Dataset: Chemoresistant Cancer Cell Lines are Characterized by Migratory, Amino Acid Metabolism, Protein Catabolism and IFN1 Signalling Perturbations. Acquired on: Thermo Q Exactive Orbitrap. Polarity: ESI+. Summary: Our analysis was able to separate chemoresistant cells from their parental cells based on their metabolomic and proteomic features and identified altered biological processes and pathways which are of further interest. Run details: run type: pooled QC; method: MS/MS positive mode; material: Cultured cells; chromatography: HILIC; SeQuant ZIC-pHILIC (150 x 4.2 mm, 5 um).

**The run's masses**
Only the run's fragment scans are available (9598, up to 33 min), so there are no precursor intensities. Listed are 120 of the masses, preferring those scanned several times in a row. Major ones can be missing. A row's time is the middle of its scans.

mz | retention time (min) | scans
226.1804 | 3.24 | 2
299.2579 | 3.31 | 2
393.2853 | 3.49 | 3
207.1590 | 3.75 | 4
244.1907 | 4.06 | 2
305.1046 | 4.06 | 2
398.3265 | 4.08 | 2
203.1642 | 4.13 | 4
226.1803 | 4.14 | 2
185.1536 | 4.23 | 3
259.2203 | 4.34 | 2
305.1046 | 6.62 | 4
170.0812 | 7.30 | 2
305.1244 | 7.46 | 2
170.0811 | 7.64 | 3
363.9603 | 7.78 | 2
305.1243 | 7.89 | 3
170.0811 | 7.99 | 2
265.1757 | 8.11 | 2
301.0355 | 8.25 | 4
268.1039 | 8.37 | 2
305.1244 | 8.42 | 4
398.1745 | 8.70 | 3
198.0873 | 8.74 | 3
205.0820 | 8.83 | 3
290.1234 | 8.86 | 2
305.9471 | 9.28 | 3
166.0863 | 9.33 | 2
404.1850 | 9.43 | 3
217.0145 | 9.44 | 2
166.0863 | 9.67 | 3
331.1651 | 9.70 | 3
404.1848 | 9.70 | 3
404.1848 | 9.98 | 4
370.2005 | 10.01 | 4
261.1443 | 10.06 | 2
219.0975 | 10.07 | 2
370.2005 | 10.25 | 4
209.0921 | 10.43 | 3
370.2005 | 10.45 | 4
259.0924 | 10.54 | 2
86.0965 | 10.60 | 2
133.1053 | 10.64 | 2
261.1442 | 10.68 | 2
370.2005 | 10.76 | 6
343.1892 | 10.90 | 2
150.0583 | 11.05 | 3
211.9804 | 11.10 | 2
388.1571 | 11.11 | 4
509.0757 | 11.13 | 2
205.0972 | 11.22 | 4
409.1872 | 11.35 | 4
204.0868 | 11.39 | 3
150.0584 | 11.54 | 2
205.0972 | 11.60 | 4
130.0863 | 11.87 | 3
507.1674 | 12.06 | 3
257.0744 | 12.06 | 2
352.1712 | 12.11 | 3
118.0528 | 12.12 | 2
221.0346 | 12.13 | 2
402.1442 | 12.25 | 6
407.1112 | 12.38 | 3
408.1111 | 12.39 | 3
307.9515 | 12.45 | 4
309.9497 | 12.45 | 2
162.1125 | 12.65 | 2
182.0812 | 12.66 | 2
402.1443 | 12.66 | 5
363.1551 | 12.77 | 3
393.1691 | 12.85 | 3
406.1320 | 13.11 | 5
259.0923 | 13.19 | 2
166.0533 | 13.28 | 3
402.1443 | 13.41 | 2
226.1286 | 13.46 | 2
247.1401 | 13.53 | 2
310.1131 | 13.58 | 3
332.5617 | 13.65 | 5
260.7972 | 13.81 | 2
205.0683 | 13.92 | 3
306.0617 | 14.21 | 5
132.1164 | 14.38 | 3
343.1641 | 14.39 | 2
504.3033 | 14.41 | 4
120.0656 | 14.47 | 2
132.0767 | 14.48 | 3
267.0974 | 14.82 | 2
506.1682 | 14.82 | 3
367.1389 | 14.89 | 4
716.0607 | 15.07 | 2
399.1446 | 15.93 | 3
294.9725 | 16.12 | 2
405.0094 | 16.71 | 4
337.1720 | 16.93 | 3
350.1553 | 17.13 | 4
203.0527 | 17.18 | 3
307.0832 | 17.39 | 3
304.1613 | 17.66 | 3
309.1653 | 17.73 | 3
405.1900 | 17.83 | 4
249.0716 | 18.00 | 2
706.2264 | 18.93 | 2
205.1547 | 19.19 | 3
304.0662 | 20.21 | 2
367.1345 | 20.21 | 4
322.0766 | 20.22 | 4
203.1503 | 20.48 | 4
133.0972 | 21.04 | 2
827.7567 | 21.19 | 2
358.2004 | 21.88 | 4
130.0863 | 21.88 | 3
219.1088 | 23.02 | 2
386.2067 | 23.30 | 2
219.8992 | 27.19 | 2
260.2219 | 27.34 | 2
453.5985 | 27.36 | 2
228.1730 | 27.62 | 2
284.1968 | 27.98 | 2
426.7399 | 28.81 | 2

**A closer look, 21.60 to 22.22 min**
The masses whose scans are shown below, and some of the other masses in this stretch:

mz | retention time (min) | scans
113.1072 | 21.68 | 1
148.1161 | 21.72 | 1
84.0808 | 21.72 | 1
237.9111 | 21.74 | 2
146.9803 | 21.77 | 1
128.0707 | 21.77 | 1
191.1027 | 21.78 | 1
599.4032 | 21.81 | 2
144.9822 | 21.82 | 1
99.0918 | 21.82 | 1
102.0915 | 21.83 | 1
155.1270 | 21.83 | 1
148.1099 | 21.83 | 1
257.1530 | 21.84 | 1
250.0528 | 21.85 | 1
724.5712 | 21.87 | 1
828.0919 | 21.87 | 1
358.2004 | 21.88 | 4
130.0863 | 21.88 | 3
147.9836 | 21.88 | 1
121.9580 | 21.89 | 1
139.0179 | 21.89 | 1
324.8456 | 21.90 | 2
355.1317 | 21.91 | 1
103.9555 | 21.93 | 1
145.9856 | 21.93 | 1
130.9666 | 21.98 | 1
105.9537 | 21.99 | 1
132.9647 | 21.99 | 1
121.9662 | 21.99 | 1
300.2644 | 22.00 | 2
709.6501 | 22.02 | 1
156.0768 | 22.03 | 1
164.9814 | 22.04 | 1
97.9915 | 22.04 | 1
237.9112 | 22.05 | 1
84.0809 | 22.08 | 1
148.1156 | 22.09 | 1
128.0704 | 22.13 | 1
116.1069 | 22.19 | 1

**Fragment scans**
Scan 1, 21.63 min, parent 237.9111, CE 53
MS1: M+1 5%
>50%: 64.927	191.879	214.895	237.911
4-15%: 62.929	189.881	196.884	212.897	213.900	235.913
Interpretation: Likely inorganic or metal-containing ion. Confidence 0.80.

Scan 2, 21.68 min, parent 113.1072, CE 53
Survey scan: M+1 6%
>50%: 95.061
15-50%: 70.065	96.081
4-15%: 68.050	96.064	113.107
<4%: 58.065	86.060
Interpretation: Ion formula probably C6H13N2+. The call may need more than this one scan. Some main peaks are unassigned, so the spectrum may be mixed.

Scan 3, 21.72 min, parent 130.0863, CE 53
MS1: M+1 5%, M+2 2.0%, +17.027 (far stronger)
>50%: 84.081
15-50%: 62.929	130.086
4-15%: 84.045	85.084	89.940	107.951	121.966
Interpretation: Likely formula C6H11NO2 ([M+H]+, ion C6H12NO2+). Confidence 0.94. Class: Carboxylic acids and derivatives.
Peak assignments: 84.045 = C4H6NO+ loss of C2H6O | 84.081 = C5H10N+ loss of CH2O2 | 130.086 = precursor
Chance of each structure for C6H11NO2 [M+H]+: Pipecolic acid, O=C(O)C1CCCCN1: 0.23 | N-Methyl-L-proline, CN1CCCC1C(=O)O: 0.04 | other: 0.73

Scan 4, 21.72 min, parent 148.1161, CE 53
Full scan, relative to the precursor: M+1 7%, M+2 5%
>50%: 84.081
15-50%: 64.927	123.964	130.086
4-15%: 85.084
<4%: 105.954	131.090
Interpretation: No confident match or formula.

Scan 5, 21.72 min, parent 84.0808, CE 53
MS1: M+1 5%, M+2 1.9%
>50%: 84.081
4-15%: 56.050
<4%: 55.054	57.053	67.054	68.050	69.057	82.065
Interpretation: Composition C5H10N+; not identified further. Confidence 1.00.
Peak assignments: 55.054 = C4H7+ loss of CH3N | 56.050 = C3H6N+ loss of C2H4 | 67.054 = C5H7+ loss of NH3 | 68.050 = C4H6N+ loss of CH4 | 84.081 = precursor

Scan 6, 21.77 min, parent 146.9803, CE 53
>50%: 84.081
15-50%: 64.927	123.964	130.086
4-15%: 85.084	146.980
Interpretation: Unknown. The spectrum may be mixed.

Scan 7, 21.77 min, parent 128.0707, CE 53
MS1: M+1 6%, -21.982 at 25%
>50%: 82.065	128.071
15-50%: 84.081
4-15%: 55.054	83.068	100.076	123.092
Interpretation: Composition C6H10NO2+; not identified further. Confidence 1.00.
Peak assignments: 55.054 = C4H7+ loss of C2H3NO2 | 82.065 = C5H8N+ loss of CH2O2 | 84.081 = C5H10N+ loss of CO2 | 100.076 = C5H10NO+ loss of CO | 128.071 = precursor

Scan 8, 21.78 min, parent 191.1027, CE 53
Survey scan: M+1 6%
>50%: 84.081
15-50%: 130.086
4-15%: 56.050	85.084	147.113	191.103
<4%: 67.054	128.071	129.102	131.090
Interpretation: Composition C7H15N2O4+; not identified further. Confidence 1.00. Class: Carboxylic acids and derivatives.
Peak assignments: 56.050 = C3H6N+ loss of C4H9NO4 | 84.081 = C5H10N+ loss of C2H5NO4 | 130.086 = C6H12NO2+ loss of CH3NO2 | 147.113 = C6H15N2O2+ loss of CO2 | 191.103 = precursor
Chance of each structure for C7H14N2O4 [M+H]+: 6-amino-2-(carboxyamino)hexanoic acid, NCCCCC(NC(=O)O)C(=O)O: 0.24 | Lysine Nz-Carboxylic Acid, NC(CCCCNC(=O)O)C(=O)O: 0.13 | other: 0.63

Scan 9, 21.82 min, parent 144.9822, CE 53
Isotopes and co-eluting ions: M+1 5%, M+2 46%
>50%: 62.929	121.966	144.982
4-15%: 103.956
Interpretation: Likely inorganic or metal-containing ion. Confidence 0.80.

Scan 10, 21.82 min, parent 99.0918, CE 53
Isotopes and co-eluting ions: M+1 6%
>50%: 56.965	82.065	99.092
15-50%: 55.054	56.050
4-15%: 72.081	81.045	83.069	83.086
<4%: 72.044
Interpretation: Composition C5H11N2+; not identified further. Confidence 0.96.
Peak assignments: 55.054 = C4H7+ loss of CH4N2 | 56.050 = C3H6N+ loss of C2H5N | 72.081 = C4H10N+ loss of HCN | 82.065 = C5H8N+ loss of NH3 | 99.092 = precursor
Chance of each structure for C5H10N2 [M+H]+: 5-aminopentanenitrile, N#CCCCCN: 0.19 | other: 0.81

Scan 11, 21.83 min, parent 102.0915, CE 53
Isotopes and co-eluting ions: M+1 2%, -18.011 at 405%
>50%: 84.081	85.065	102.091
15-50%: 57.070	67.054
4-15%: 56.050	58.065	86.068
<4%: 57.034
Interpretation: Composition C5H12NO+; not identified further. Confidence 1.00.
Peak assignments: 56.050 = C3H6N+ loss of C2H6O | 57.070 = C4H9+ loss of CH3NO | 58.065 = C3H8N+ loss of C2H4O | 67.054 = C5H7+ loss of H2O + NH3 | 84.081 = C5H10N+ loss of H2O | 85.065 = C5H9O+ loss of NH3 | 102.091 = precursor

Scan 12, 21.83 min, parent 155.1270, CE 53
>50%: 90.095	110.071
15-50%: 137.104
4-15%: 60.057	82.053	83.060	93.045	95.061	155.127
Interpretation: Unknown.

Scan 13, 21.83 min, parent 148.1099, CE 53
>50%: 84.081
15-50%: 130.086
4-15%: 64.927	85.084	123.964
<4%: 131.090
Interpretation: Small ions: 84.081 C5H10N+. Often a marker: 84.081 (lysine or pipecolate immonium); isomers are possible. The spectrum may be mixed.

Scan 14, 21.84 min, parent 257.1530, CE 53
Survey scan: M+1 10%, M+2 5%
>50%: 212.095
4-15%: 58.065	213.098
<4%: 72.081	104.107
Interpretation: Precursor loses C2H7N to 212.095. Small ions: 58.065 C3H8N+.

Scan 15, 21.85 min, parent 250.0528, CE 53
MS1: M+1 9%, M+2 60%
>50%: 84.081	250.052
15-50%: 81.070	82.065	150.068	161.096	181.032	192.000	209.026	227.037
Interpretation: Small ions: 82.065 C5H8N+, 81.070 C6H9+.

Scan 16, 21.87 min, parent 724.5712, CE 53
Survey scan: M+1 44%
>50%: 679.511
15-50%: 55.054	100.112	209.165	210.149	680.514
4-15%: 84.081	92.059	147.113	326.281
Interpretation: Small ions: 147.113 C6H15N2O2+, 100.112 C6H14N+, 84.081 C5H10N+, 55.054 C4H7+.

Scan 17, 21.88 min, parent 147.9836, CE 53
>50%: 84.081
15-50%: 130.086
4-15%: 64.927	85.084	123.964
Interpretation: No confident match or formula. The spectrum may be mixed.

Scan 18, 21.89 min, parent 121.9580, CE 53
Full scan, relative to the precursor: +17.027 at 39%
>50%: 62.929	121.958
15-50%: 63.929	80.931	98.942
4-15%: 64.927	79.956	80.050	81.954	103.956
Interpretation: Likely inorganic or metal-containing ion. Confidence 0.80.

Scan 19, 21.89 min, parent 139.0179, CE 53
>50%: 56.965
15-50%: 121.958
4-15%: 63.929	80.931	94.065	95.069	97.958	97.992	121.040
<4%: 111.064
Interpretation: Likely inorganic or metal-containing ion. Confidence 0.80.

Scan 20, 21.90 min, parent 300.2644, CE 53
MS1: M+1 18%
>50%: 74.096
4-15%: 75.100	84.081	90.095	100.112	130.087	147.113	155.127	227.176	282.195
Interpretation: Small ions: 147.113 C6H15N2O2+, 130.087 C6H12NO2+, 100.112 C6H14N+, 84.081 C5H10N+, 74.096 C4H12N+. Candidate ion formulas, none certain: C16H34N3O2+ 0.49.

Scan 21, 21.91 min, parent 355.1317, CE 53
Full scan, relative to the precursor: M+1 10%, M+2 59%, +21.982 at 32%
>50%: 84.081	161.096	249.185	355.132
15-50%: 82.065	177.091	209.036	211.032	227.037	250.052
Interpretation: Small ions: 84.081 C5H10N+, 82.065 C5H8N+. Often a marker: 84.081 (lysine or pipecolate immonium); isomers are possible.

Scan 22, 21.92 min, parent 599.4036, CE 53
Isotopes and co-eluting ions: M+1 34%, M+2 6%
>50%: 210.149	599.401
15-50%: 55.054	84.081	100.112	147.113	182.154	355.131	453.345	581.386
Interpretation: Precursor loses C6H10O4 to 453.345. Small ions: 147.113 C6H15N2O2+, 100.112 C6H14N+, 84.081 C5H10N+, 55.054 C4H7+. Often a marker: 84.081 (lysine or pipecolate immonium); isomers are possible.

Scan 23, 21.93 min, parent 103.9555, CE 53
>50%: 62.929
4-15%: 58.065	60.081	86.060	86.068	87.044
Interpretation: No confident match or formula.

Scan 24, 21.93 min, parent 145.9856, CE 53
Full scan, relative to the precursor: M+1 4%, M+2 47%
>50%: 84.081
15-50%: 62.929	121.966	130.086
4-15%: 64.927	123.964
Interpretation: No annotation.

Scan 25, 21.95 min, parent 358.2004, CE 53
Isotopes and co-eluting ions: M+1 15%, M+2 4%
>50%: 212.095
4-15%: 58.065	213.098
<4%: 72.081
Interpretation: Small ions: 58.065 C3H8N+.

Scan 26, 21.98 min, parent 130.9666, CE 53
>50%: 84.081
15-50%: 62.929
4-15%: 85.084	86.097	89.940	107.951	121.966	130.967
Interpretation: Not annotated.

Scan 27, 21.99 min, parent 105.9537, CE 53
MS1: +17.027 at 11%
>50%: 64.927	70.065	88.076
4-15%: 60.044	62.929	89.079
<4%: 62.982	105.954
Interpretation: No annotation.

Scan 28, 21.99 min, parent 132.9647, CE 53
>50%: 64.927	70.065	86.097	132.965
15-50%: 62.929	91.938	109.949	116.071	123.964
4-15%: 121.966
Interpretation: Not annotated.

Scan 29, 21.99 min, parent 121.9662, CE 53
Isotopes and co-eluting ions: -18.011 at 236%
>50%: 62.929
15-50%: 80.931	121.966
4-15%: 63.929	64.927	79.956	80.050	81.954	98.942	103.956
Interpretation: Likely inorganic or metal-containing ion. Confidence 0.80.

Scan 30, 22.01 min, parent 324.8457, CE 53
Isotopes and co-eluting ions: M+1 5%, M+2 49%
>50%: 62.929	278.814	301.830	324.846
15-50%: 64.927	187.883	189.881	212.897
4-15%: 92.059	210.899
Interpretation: Likely inorganic or metal-containing ion. Confidence 0.80.

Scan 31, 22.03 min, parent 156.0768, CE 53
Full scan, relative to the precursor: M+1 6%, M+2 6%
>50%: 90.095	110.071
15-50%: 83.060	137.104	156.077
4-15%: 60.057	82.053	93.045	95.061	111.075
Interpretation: Likely formula C6H9N3O2 ([M+H]+, ion C6H10N3O2+). Confidence 0.73.
Peak assignments: 83.060 = C4H7N2+ loss of C2H3NO2 | 93.045 = C5H5N2+ loss of CH5NO2 | 95.061 = C5H7N2+ loss of CH3NO2 | 110.071 = C5H8N3+ loss of CH2O2 | 156.077 = precursor
Chance of each structure for C6H9N3O2 [M+H]+: histidine, NC(Cc1c[nH]cn1)C(=O)O: 0.17 | Cc1ncc(N)n1CC(=O)O (in silico): 0.05 | 3-Imidazolyl-alanine, NC(Cc1ncc[nH]1)C(=O)O: 0.04 | other: 0.74

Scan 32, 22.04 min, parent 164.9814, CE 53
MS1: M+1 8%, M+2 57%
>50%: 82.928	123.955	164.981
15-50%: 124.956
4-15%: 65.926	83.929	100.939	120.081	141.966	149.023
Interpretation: Likely inorganic or metal-containing ion. Confidence 0.80.

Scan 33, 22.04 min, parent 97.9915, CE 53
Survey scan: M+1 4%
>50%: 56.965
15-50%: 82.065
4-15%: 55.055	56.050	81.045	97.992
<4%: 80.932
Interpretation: No confident match or formula.

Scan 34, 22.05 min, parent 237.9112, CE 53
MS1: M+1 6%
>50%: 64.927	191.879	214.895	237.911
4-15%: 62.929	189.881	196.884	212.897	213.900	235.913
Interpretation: Likely inorganic or metal-containing ion. Confidence 0.80.

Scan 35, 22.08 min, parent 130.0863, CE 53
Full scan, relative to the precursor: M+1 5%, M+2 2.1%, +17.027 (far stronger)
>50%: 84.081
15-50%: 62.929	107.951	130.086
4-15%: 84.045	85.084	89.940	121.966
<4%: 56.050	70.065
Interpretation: Likely formula C6H11NO2 ([M+H]+, ion C6H12NO2+). Confidence 0.80.
Peak assignments: 84.045 = C4H6NO+ loss of C2H6O | 84.081 = C5H10N+ loss of CH2O2 | 130.086 = precursor
Chance of each structure for C6H11NO2 [M+H]+: cycloleucine, NC1(C(=O)O)CCCC1: 0.23 | Pipecolic acid, O=C(O)C1CCCCN1: 0.04 | other: 0.73

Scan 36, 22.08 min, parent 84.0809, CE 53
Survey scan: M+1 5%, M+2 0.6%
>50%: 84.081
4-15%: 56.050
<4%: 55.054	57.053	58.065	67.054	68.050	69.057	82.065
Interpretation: Composition C5H10N+; not identified further. Confidence 1.00.
Peak assignments: 55.054 = C4H7+ loss of CH3N | 56.050 = C3H6N+ loss of C2H4 | 58.065 = C3H8N+ loss of C2H2 | 67.054 = C5H7+ loss of NH3 | 68.050 = C4H6N+ loss of CH4 | 84.081 = precursor

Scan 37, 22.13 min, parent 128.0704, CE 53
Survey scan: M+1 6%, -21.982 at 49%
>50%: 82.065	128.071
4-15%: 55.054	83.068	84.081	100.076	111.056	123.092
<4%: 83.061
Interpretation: Composition C6H10NO2+; not identified further. Confidence 1.00.
Peak assignments: 55.054 = C4H7+ loss of C2H3NO2 | 82.065 = C5H8N+ loss of CH2O2 | 84.081 = C5H10N+ loss of CO2 | 100.076 = C5H10NO+ loss of CO | 128.071 = precursor

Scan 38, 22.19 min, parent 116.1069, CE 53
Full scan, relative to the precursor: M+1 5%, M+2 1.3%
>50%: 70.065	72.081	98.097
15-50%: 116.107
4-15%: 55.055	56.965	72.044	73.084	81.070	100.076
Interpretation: Composition C6H14NO+; not identified further. Confidence 1.00.
Peak assignments: 55.055 = C4H7+ loss of C2H7NO | 70.065 = C4H8N+ loss of C2H6O | 72.044 = C3H6NO+ loss of C3H8 | 72.081 = C4H10N+ loss of C2H4O | 81.070 = C6H9+ loss of H2O + NH3 | 98.097 = C6H12N+ loss of H2O | 100.076 = C5H10NO+ loss of CH4 | 116.107 = precursor

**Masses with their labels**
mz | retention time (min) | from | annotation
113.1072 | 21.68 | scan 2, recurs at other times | tentatively C6H13N2+ (the spectrum may be mixed) (perhaps background, or a peak's tail)
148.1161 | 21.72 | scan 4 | unknown
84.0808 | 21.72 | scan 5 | C5H10N+
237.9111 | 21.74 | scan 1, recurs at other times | probably an inorganic or metal-containing ion (perhaps background, or a peak's tail)
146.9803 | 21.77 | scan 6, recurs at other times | unknown (perhaps background, or a peak's tail)
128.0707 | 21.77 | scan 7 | C6H10NO2+
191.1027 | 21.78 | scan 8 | C7H15N2O4+
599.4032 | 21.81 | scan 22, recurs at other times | unknown (perhaps background, or a peak's tail)
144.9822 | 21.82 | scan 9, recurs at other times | probably an inorganic or metal-containing ion (perhaps background, or a peak's tail)
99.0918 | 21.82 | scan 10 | C5H11N2+
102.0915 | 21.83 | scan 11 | C5H12NO+
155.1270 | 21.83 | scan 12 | unknown
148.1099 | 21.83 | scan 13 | unknown
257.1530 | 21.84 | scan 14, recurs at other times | unknown (perhaps background, or a peak's tail)
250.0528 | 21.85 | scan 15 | unknown
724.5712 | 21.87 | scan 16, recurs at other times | unknown (perhaps background, or a peak's tail)
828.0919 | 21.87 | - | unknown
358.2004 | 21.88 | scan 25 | unknown
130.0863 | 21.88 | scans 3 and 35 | probably C6H11NO2 [M+H]+
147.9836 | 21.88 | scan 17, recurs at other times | unknown (perhaps background, or a peak's tail)
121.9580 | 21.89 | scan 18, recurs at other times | probably an inorganic or metal-containing ion (perhaps background, or a peak's tail)
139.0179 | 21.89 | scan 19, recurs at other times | probably an inorganic or metal-containing ion (perhaps background, or a peak's tail)
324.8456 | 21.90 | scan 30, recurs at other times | probably an inorganic or metal-containing ion (perhaps background, or a peak's tail)
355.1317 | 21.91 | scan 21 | unknown
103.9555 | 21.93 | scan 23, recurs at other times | unknown (perhaps background, or a peak's tail)
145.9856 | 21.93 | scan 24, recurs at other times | unknown (perhaps background, or a peak's tail)
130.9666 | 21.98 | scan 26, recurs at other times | unknown (perhaps background, or a peak's tail)
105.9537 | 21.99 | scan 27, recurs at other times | unknown (perhaps background, or a peak's tail)
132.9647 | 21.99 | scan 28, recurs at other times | unknown (perhaps background, or a peak's tail)
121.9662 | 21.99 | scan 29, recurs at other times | probably an inorganic or metal-containing ion (perhaps background, or a peak's tail)
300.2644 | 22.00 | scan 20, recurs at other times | unknown (perhaps background, or a peak's tail)
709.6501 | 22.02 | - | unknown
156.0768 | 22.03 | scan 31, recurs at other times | probably C6H9N3O2 [M+H]+ (perhaps background, or a peak's tail)
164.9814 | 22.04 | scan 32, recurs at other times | probably an inorganic or metal-containing ion (perhaps background, or a peak's tail)
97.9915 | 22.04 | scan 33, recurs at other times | unknown (perhaps background, or a peak's tail)
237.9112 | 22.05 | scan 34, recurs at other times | probably an inorganic or metal-containing ion (perhaps background, or a peak's tail)
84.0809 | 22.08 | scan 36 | C5H10N+
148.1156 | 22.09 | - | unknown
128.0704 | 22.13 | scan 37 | C6H10NO2+
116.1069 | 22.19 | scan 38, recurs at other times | C6H14NO+ (perhaps background, or a peak's tail)